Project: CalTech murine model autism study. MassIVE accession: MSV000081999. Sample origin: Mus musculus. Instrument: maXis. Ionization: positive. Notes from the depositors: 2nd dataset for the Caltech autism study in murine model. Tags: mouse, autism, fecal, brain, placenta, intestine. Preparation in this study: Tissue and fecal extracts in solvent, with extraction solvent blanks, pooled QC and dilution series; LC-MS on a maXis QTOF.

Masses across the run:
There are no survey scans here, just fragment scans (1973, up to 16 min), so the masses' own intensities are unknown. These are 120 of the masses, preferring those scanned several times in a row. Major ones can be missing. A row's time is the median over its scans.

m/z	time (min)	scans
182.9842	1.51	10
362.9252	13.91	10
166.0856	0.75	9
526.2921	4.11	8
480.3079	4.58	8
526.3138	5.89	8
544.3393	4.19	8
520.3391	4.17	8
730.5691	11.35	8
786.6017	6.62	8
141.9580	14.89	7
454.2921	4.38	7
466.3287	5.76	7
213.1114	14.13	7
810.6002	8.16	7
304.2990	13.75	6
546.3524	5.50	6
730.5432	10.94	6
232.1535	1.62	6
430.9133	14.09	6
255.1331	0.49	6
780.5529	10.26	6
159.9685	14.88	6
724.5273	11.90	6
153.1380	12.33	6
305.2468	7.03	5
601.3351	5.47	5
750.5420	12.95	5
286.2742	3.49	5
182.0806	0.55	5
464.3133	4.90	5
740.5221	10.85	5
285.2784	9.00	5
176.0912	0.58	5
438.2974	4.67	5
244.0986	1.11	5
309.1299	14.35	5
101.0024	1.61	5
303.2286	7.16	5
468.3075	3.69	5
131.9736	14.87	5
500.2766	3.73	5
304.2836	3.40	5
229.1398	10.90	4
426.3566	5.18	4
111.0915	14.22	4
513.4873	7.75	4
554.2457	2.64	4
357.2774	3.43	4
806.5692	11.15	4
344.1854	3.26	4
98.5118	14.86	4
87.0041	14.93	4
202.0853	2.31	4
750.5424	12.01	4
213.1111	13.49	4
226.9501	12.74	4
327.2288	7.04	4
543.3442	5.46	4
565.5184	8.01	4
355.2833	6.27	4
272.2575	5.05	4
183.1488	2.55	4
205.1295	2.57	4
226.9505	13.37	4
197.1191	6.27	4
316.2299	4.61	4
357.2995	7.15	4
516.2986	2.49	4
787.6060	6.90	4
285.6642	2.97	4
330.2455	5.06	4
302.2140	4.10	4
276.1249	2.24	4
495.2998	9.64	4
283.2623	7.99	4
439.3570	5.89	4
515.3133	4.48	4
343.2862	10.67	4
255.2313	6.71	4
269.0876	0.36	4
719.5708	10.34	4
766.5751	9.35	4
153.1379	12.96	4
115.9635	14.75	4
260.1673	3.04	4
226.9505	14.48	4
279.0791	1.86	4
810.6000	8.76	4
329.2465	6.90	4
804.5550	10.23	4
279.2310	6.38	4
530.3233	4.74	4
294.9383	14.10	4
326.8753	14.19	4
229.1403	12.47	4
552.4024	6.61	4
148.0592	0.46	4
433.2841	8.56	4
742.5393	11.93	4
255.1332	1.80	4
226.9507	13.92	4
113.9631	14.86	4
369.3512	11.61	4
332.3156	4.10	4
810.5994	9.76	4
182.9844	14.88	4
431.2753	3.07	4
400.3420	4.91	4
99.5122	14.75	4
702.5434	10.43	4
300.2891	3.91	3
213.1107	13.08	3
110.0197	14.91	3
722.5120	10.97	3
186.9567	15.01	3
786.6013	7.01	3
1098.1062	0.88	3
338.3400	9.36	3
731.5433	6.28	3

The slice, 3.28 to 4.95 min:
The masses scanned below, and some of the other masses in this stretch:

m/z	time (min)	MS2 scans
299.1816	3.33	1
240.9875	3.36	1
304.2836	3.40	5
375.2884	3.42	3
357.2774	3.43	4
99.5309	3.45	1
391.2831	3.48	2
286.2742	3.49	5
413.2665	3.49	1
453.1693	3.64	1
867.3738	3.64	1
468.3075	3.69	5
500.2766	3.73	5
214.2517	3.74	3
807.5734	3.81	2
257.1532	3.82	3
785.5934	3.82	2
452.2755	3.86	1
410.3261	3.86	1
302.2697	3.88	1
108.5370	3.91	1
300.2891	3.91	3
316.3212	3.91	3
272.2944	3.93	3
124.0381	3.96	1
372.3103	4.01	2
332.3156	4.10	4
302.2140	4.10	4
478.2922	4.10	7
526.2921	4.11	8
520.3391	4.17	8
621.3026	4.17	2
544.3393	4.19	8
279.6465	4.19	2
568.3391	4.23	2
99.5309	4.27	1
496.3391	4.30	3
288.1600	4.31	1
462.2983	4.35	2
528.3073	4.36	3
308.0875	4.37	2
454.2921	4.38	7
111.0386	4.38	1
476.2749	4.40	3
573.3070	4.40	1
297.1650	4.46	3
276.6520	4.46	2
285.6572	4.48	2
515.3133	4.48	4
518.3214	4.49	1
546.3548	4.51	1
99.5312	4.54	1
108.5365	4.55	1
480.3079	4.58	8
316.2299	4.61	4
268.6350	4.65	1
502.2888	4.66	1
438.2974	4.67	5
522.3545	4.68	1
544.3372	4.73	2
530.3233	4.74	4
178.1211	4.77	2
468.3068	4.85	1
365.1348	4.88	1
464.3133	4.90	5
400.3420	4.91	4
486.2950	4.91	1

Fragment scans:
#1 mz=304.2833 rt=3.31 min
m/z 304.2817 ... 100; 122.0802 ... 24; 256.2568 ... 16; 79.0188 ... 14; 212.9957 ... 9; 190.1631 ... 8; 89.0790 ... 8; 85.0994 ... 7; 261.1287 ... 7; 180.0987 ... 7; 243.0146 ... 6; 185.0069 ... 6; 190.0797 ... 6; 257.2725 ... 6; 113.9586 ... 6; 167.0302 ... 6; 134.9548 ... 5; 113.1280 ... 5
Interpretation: Ion formula probably C17H38NO3+. A better scan would help confirm this.

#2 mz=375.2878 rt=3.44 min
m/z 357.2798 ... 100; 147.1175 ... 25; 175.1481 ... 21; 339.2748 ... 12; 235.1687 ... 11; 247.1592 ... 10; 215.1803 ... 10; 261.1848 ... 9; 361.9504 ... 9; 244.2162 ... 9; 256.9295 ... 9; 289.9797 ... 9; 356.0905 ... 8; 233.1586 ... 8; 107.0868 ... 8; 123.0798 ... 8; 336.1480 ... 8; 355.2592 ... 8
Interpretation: Composition C24H39O3+; not identified further. Likely class: Steroids and steroid derivatives.
Fragment ions: 123.0798 C8H11O+; 147.1175 C11H15+; 175.1481 C13H19+; 215.1803 C16H23+; 235.1687 C15H23O2+; 261.1848 C17H25O2+; 357.2798 C24H37O2+

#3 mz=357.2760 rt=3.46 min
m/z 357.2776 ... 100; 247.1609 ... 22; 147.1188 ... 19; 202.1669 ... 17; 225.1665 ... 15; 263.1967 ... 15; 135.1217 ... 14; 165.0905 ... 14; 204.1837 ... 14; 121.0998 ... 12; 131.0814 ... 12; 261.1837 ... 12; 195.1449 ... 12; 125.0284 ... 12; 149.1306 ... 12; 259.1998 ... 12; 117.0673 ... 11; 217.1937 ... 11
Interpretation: Ion formula probably C24H37O2+. A better scan would help confirm this. Much of the strong signal is not assigned to this ion.

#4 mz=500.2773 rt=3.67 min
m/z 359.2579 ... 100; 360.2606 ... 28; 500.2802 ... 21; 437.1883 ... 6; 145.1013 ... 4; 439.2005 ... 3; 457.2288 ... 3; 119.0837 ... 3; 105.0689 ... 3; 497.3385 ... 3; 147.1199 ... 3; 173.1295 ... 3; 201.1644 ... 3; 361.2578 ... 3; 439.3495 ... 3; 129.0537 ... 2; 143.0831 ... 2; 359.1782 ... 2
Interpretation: [M+H]+ of LPE 20:5, C25H42NO7P (rule-based lipid annotation).
Fragment ions: 359.2579 C23H35O3+; 500.2802 C25H43NO7P+ precursor

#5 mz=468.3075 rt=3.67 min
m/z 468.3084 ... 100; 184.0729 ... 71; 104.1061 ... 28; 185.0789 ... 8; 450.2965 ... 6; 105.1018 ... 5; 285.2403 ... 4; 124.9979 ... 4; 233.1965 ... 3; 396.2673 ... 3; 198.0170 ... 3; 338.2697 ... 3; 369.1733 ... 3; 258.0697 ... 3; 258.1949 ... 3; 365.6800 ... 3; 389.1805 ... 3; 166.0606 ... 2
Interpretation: LPC 14:0, C22H46NO7P, [M+H]+; lysophosphatidylcholine by its class-specific fragments. The spectrum gives chain length, not branching or attachment site.
Fragment ions: 104.1061 C5H14NO+; 184.0729 C5H15NO4P+; 285.2403 C17H33O3+; 396.2673 C22H39NO3P+; 450.2965 C22H45NO6P+; 468.3084 C22H47NO7P+ precursor

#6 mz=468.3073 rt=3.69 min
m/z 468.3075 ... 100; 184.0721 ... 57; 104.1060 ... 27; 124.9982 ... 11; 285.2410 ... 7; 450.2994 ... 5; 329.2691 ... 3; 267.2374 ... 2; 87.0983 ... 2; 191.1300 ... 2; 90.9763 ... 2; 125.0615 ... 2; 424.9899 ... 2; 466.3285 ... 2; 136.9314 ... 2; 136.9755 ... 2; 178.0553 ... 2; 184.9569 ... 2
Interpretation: LPC 14:0, C22H46NO7P, [M+H]+; lysophosphatidylcholine by its class-specific fragments.
Fragment ions: 104.1060 C5H14NO+; 124.9982 C2H6O4P+; 184.0721 C5H15NO4P+; 285.2410 C17H33O3+; 329.2691 C19H37O4+; 450.2994 C22H45NO6P+; 468.3075 C22H47NO7P+ precursor

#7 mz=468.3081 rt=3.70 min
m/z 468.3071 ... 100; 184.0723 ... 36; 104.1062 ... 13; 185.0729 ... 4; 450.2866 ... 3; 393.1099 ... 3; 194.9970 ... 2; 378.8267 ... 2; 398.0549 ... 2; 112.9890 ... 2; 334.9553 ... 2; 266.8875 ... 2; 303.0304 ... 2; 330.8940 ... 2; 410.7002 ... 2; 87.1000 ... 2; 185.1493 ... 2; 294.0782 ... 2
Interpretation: lysophosphatidylcholine; LPC 14:0; C22H46NO7P; [M+H]+.
Fragment ions: 104.1062 C5H14NO+; 184.0723 C5H15NO4P+; 468.3071 C22H47NO7P+ precursor

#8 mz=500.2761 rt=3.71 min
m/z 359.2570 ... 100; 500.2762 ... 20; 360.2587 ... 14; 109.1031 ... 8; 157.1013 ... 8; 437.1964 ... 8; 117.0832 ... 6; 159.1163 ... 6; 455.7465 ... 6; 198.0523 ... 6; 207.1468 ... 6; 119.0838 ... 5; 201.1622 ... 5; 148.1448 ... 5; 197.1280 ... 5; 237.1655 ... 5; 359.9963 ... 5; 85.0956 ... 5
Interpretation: Lipid: LPE 20:5 (C25H42NO7P, [M+H]+). Double-bond position and branching are not determined.
Fragment ions: 157.1013 C12H13+; 159.1163 C12H15+; 197.1280 C8H22O3P+; 198.0523 C5H13NO5P+; 201.1622 C15H21+; 359.2570 C23H35O3+; 500.2762 C25H43NO7P+ precursor

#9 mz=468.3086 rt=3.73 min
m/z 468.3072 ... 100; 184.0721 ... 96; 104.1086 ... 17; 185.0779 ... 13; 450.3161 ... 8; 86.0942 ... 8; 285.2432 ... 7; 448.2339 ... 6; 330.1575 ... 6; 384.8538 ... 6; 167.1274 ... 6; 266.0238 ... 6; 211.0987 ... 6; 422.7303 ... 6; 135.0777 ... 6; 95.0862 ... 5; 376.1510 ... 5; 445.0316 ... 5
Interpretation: Composition C22H47NO7P+; not identified further. Likely class: Glycerophospholipids.
Fragment ions: 95.0862 C7H11+; 184.0721 C5H15NO4P+; 285.2432 C17H33O3+; 468.3072 C22H47NO7P+ precursor

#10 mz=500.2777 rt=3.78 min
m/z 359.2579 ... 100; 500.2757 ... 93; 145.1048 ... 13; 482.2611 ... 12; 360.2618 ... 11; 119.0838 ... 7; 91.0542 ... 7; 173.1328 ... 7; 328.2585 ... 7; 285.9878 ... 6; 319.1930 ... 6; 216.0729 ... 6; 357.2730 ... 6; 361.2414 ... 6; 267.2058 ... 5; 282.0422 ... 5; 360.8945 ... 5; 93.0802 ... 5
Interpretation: lysophosphatidylethanolamine; LPE 20:5; C25H42NO7P; [M+H]+.
Fragment ions: 91.0542 C7H7+; 173.1328 C13H17+; 267.2058 C13H32O3P+; 359.2579 C23H35O3+; 482.2611 C25H41NO6P+; 500.2757 C25H43NO7P+ precursor

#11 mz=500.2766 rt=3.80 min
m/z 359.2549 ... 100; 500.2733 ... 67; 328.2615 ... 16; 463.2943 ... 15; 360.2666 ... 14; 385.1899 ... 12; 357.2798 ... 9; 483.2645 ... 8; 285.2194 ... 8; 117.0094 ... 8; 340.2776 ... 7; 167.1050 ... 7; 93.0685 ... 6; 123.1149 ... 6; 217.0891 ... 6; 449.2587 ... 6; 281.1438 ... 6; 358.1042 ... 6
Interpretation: LPE 20:5, C25H42NO7P, [M+H]+; lysophosphatidylethanolamine by its class-specific fragments.
Fragment ions: 93.0685 C7H9+; 167.1050 C10H15O2+; 285.2194 C20H29O+; 328.2615 C22H34NO+; 357.2798 C24H37O2+; 358.1042 C15H21NO7P+; 359.2549 C23H35O3+; 360.2666 C19H39NO3P+; 385.1899 C23H30O3P+; 500.2733 C25H43NO7P+ precursor

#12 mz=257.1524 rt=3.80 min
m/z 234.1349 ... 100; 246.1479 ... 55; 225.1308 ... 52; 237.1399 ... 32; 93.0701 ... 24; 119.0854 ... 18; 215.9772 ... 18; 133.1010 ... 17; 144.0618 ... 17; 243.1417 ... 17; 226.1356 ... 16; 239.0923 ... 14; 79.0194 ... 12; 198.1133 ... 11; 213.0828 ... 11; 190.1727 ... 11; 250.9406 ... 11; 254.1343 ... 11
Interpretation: By mass alone: 133.1010 C10H13+, 119.0854 C9H11+, 93.0701 C7H9+.

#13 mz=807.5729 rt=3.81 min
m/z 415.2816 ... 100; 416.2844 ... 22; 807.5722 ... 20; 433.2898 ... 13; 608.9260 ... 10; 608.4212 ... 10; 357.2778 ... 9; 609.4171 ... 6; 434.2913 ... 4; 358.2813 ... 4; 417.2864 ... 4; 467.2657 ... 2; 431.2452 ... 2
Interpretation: Composition C48H80NaO8+; not identified further. Likely class: Steroids and steroid derivatives.
Fragment ions: 609.4171 C38H57O6+; 807.5722 C48H80NaO8+ precursor

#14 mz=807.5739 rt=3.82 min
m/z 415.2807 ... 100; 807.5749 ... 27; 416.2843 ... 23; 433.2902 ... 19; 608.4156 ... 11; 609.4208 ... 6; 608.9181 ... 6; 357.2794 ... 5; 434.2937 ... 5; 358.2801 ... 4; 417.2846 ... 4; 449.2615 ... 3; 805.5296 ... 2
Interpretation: Composition C48H80NaO8+; not identified further. Likely class: Steroids and steroid derivatives.
Fragment ions: 357.2794 C24H37O2+; 807.5749 C48H80NaO8+ precursor

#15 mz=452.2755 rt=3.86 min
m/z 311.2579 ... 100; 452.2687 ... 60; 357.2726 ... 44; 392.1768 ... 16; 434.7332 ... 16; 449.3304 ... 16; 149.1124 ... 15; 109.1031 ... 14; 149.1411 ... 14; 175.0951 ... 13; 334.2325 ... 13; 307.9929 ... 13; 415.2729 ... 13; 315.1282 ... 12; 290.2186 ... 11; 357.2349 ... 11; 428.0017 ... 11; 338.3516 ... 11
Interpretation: Precursor ion composition C21H43NO7P+; no structure assigned.
Fragment ions: 175.0951 C8H15O4+; 311.2579 C19H35O3+

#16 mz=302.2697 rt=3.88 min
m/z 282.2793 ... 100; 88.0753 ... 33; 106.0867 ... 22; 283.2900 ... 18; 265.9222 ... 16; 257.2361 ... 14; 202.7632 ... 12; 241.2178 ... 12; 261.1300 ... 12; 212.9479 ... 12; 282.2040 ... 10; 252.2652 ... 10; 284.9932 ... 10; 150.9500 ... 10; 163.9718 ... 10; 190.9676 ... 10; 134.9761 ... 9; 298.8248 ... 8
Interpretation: Ion formula probably C17H36NO3+. Much of the strong signal is not assigned to this ion.

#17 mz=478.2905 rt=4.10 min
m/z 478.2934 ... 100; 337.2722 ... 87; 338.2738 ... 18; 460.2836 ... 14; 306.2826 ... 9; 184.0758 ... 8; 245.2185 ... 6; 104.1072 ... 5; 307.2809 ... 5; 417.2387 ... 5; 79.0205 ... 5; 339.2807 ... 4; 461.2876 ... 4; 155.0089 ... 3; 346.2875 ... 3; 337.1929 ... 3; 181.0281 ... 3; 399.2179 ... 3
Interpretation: Composition C23H45NO7P+; not identified further. Likely class: Glycerophospholipids.
Fragment ions: 104.1072 C5H14NO+; 184.0758 C12H10NO+; 337.2722 C21H37O3+; 417.2387 C21H38O6P+; 460.2836 C23H43NO6P+; 478.2934 C23H45NO7P+ precursor

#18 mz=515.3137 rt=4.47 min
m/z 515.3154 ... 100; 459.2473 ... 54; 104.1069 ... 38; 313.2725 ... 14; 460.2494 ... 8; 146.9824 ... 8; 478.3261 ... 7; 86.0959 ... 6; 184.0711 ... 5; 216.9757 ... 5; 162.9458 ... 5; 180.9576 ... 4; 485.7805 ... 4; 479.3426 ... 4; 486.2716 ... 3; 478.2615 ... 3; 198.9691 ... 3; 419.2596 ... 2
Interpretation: Ion formula probably C26H47N2O6S+. Another ion of the same compound would help confirm this.
Fragment ions: 86.0959 C5H12N+; 104.1069 C5H14NO+; 313.2725 C19H37O3+; 459.2473 C22H39N2O6S+; 515.3154 C26H47N2O6S+ precursor

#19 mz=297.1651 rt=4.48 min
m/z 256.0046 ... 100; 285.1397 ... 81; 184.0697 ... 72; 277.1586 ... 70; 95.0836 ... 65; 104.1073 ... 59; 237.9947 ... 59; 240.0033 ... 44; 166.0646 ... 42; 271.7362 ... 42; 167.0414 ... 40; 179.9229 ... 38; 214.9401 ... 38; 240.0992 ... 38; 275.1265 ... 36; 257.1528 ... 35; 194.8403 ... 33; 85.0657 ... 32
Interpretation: Mass differences fit HF to 277.1586. By mass alone: 104.1073 C5H14NO+, 85.0657 C5H9O+. Possible markers: 104.1073 (choline).

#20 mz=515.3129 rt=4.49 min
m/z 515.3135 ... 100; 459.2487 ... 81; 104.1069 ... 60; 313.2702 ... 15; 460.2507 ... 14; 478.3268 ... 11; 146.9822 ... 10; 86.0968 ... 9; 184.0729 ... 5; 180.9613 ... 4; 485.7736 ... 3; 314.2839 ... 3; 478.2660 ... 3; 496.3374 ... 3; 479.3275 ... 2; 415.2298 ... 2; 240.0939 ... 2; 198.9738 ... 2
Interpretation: Ion formula probably C26H47N2O6S+. Another ion of the same compound would help confirm this.
Fragment ions: 86.0968 C5H12N+; 104.1069 C5H14NO+; 313.2702 C19H37O3+; 459.2487 C22H39N2O6S+; 515.3135 C26H47N2O6S+ precursor

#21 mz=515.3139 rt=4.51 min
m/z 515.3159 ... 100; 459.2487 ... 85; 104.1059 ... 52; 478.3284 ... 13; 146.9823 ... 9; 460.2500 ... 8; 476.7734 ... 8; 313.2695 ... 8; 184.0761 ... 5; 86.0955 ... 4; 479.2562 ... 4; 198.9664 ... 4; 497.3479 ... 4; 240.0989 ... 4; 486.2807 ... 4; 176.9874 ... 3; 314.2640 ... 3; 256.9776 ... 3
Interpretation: Mass differences fit C4H8 to 459.2487. By mass alone: 104.1059 C5H14NO+, 86.0955 C5H12N+. Possible markers: 104.1059 (choline).

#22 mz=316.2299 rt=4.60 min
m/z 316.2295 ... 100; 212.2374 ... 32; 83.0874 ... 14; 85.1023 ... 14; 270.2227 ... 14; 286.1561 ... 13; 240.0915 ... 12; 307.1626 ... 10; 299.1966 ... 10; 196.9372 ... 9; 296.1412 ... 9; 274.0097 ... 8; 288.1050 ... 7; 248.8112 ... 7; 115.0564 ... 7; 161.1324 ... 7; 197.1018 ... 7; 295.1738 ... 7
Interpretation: Ion formula probably C17H34NO2S+.

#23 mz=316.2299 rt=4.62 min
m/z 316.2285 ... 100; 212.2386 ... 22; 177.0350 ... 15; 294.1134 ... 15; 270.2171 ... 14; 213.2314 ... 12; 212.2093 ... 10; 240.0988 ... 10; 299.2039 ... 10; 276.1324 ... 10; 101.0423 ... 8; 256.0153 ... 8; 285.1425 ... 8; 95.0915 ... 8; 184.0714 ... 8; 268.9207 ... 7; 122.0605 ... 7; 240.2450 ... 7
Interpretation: Mass differences fit NH3 to 299.2039. By mass alone: 122.0605 C7H8NO+.

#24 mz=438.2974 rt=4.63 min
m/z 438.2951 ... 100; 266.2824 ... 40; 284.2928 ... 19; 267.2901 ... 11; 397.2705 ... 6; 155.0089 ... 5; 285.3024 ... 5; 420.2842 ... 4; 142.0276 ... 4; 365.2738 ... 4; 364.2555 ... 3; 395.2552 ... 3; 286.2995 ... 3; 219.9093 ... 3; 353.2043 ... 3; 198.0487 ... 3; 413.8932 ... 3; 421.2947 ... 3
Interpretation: Probably LPE O-16:1, C21H44NO6P, as [M+H]+.
Fragment ions: 155.0089 C3H8O5P+; 266.2824 C18H36N+; 284.2928 C18H38NO+; 395.2552 C19H40O6P+; 397.2705 C19H42O6P+; 420.2842 C21H43NO5P+; 438.2951 C21H45NO6P+ precursor

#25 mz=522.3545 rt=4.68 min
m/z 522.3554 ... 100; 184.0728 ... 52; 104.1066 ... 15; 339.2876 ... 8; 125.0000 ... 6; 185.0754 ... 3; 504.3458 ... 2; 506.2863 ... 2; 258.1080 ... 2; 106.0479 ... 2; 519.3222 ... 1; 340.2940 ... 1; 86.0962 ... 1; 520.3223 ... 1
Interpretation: Lipid: LPC 18:1 (C26H52NO7P, [M+H]+).
Fragment ions: 104.1066 C5H14NO+; 125.0000 C2H6O4P+; 184.0728 C5H15NO4P+; 339.2876 C21H39O3+; 504.3458 C26H51NO6P+; 522.3554 C26H53NO7P+ precursor

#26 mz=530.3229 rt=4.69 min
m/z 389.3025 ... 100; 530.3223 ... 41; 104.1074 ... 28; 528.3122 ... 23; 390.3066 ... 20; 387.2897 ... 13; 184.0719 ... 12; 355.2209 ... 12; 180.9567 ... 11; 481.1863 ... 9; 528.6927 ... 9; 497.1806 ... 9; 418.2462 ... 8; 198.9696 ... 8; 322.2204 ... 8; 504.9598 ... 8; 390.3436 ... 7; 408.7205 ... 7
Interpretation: Ion formula probably C27H49NO7P+. Likely class: Glycerophospholipids.
Fragment ions: 104.1074 C5H14NO+; 184.0719 C5H15NO4P+; 355.2209 C16H36O6P+; 387.2897 C25H39O3+; 389.3025 C25H41O3+; 530.3223 C27H49NO7P+ precursor

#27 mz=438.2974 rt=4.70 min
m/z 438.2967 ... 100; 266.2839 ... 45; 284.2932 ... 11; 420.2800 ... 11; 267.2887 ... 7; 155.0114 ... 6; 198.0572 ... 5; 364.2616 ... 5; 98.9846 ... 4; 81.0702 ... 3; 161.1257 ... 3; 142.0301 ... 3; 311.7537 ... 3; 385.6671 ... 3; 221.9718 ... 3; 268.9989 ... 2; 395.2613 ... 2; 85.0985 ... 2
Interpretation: Probably LPE O-16:1, C21H44NO6P, as [M+H]+.
Fragment ions: 81.0702 C6H9+; 98.9846 H4O4P+; 266.2839 C18H36N+; 284.2932 C18H38NO+; 364.2616 C18H39NO4P+; 438.2967 C21H45NO6P+ precursor

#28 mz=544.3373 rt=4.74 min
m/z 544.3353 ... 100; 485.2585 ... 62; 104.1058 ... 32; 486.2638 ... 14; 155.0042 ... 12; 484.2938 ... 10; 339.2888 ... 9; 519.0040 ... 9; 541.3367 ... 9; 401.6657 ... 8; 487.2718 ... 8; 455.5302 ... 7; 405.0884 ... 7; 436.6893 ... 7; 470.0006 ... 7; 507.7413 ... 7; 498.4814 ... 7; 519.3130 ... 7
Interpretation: Elutes with scan 25, and the two masses fit one molecule, C26H52NO7P, as [M+H]+ there and [M+Na]+ here. Probably LPC 18:1, C26H52NO7P, as [M+Na]+.
Fragment ions: 104.1058 C5H14NO+; 485.2585 C23H43NaO7P+; 544.3353 C26H52NNaO7P+ precursor

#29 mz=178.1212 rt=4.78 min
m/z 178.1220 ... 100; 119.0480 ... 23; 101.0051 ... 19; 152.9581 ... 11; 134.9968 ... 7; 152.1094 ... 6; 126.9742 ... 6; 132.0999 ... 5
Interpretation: Ion formula probably C11H16NO+. A better scan would help confirm this.

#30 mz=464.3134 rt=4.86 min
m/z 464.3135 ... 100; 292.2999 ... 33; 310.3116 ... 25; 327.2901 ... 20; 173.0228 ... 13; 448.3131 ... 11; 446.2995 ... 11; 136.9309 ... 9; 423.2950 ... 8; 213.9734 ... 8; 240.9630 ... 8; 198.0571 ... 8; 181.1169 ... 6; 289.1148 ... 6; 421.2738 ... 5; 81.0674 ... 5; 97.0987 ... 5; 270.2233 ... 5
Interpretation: Ion formula probably C23H47NO6P+.

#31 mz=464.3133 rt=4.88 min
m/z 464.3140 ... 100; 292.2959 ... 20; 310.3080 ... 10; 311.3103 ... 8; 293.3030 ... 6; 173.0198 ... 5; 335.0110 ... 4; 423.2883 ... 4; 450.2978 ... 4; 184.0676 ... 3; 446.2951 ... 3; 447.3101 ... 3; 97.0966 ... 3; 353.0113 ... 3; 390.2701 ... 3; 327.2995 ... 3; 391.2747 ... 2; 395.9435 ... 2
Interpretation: Composition C23H47NO6P+; not identified further.

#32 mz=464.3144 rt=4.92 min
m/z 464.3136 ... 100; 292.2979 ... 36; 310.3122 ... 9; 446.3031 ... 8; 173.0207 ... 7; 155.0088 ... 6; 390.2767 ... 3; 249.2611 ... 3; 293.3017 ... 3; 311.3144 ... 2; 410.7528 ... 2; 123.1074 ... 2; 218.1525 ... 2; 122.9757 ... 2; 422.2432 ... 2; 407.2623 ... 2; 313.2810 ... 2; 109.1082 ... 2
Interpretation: Probably LPE O-18:2, C23H46NO6P, as [M+H]+.
Fragment ions: 155.0088 C3H8O5P+; 173.0207 C3H10O6P+; 218.1525 C14H20NO+; 292.2979 C20H38N+; 390.2767 C20H41NO4P+; 446.3031 C23H45NO5P+; 464.3136 C23H47NO6P+ precursor

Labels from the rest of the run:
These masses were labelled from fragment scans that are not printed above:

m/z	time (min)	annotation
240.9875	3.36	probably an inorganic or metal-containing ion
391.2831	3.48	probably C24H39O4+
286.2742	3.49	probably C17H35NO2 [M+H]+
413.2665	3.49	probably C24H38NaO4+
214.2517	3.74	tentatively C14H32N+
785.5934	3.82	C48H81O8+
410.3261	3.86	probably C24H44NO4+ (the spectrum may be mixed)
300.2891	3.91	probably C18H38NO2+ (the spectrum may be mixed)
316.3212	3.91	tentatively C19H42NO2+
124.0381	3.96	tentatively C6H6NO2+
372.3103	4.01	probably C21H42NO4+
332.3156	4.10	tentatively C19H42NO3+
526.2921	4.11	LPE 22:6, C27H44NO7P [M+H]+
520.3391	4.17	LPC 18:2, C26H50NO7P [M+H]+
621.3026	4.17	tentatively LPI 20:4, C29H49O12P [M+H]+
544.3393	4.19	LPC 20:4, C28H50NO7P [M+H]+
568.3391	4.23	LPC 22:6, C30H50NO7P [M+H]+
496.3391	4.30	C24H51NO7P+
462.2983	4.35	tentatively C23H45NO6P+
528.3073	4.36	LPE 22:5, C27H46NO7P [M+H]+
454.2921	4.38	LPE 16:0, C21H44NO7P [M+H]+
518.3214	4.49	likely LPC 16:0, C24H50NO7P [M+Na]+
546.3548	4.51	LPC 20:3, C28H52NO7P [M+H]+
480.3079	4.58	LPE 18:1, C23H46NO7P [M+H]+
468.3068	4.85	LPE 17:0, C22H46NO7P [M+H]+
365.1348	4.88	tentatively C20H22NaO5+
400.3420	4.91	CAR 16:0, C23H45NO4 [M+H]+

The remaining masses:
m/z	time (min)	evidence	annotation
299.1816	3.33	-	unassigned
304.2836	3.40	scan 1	tentatively C17H38NO3+
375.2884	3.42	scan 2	C24H39O3+
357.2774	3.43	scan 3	tentatively C24H37O2+ (the spectrum may be mixed)
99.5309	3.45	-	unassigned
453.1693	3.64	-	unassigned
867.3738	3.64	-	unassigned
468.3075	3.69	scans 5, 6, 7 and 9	LPC 14:0, C22H46NO7P [M+H]+
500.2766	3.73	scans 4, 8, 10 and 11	LPE 20:5, C25H42NO7P [M+H]+
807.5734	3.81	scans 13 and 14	C48H80NaO8+
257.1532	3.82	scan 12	unassigned
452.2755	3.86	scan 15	C21H43NO7P+
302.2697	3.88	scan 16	tentatively C17H36NO3+ (the spectrum may be mixed)
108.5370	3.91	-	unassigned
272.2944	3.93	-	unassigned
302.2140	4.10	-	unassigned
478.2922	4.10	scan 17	C23H45NO7P+
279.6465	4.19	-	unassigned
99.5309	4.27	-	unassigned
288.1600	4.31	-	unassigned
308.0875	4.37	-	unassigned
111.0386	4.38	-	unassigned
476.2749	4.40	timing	probably [M+Na]+ of the molecule that gives 454.2921 (LPE 16:0)
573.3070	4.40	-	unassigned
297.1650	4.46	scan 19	unassigned
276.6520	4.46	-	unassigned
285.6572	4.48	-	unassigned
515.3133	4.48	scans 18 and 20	tentatively C26H47N2O6S+
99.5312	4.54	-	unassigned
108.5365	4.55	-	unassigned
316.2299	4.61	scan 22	tentatively C17H34NO2S+
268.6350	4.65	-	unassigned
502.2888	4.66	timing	probably [M+Na]+ of the molecule that gives 480.3079 (LPE 18:1)
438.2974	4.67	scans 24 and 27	likely LPE O-16:1, C21H44NO6P [M+H]+
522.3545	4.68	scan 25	LPC 18:1, C26H52NO7P [M+H]+
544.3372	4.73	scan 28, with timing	probably [M+Na]+ of the molecule that gives 522.3545 (LPC 18:1)
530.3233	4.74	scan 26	tentatively C27H49NO7P+
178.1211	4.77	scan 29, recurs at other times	tentatively C11H16NO+ (perhaps background, or a peak's tail)
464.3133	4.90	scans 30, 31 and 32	likely LPE O-18:2, C23H46NO6P [M+H]+
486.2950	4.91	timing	probably [M+Na]+ of the molecule that gives 464.3133 (likely LPE O-18:2)

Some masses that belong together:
- At 4.38 min, 2 masses probably come from one molecule, LPE 16:0 (C21H44NO7P): 454.2921 [M+H]+ and 476.2749 [M+Na]+.
- At 4.58 min, 2 masses probably come from one molecule, LPE 18:1 (C23H46NO7P): 480.3079 [M+H]+ and 502.2888 [M+Na]+.
- At 4.68 min, 2 masses probably come from one molecule, LPC 18:1 (C26H52NO7P): 522.3545 [M+H]+ and 544.3372 [M+Na]+.
- At 4.90 min, 2 masses probably come from one molecule, likely LPE O-18:2 (C23H46NO6P): 464.3133 [M+H]+ and 486.2950 [M+Na]+.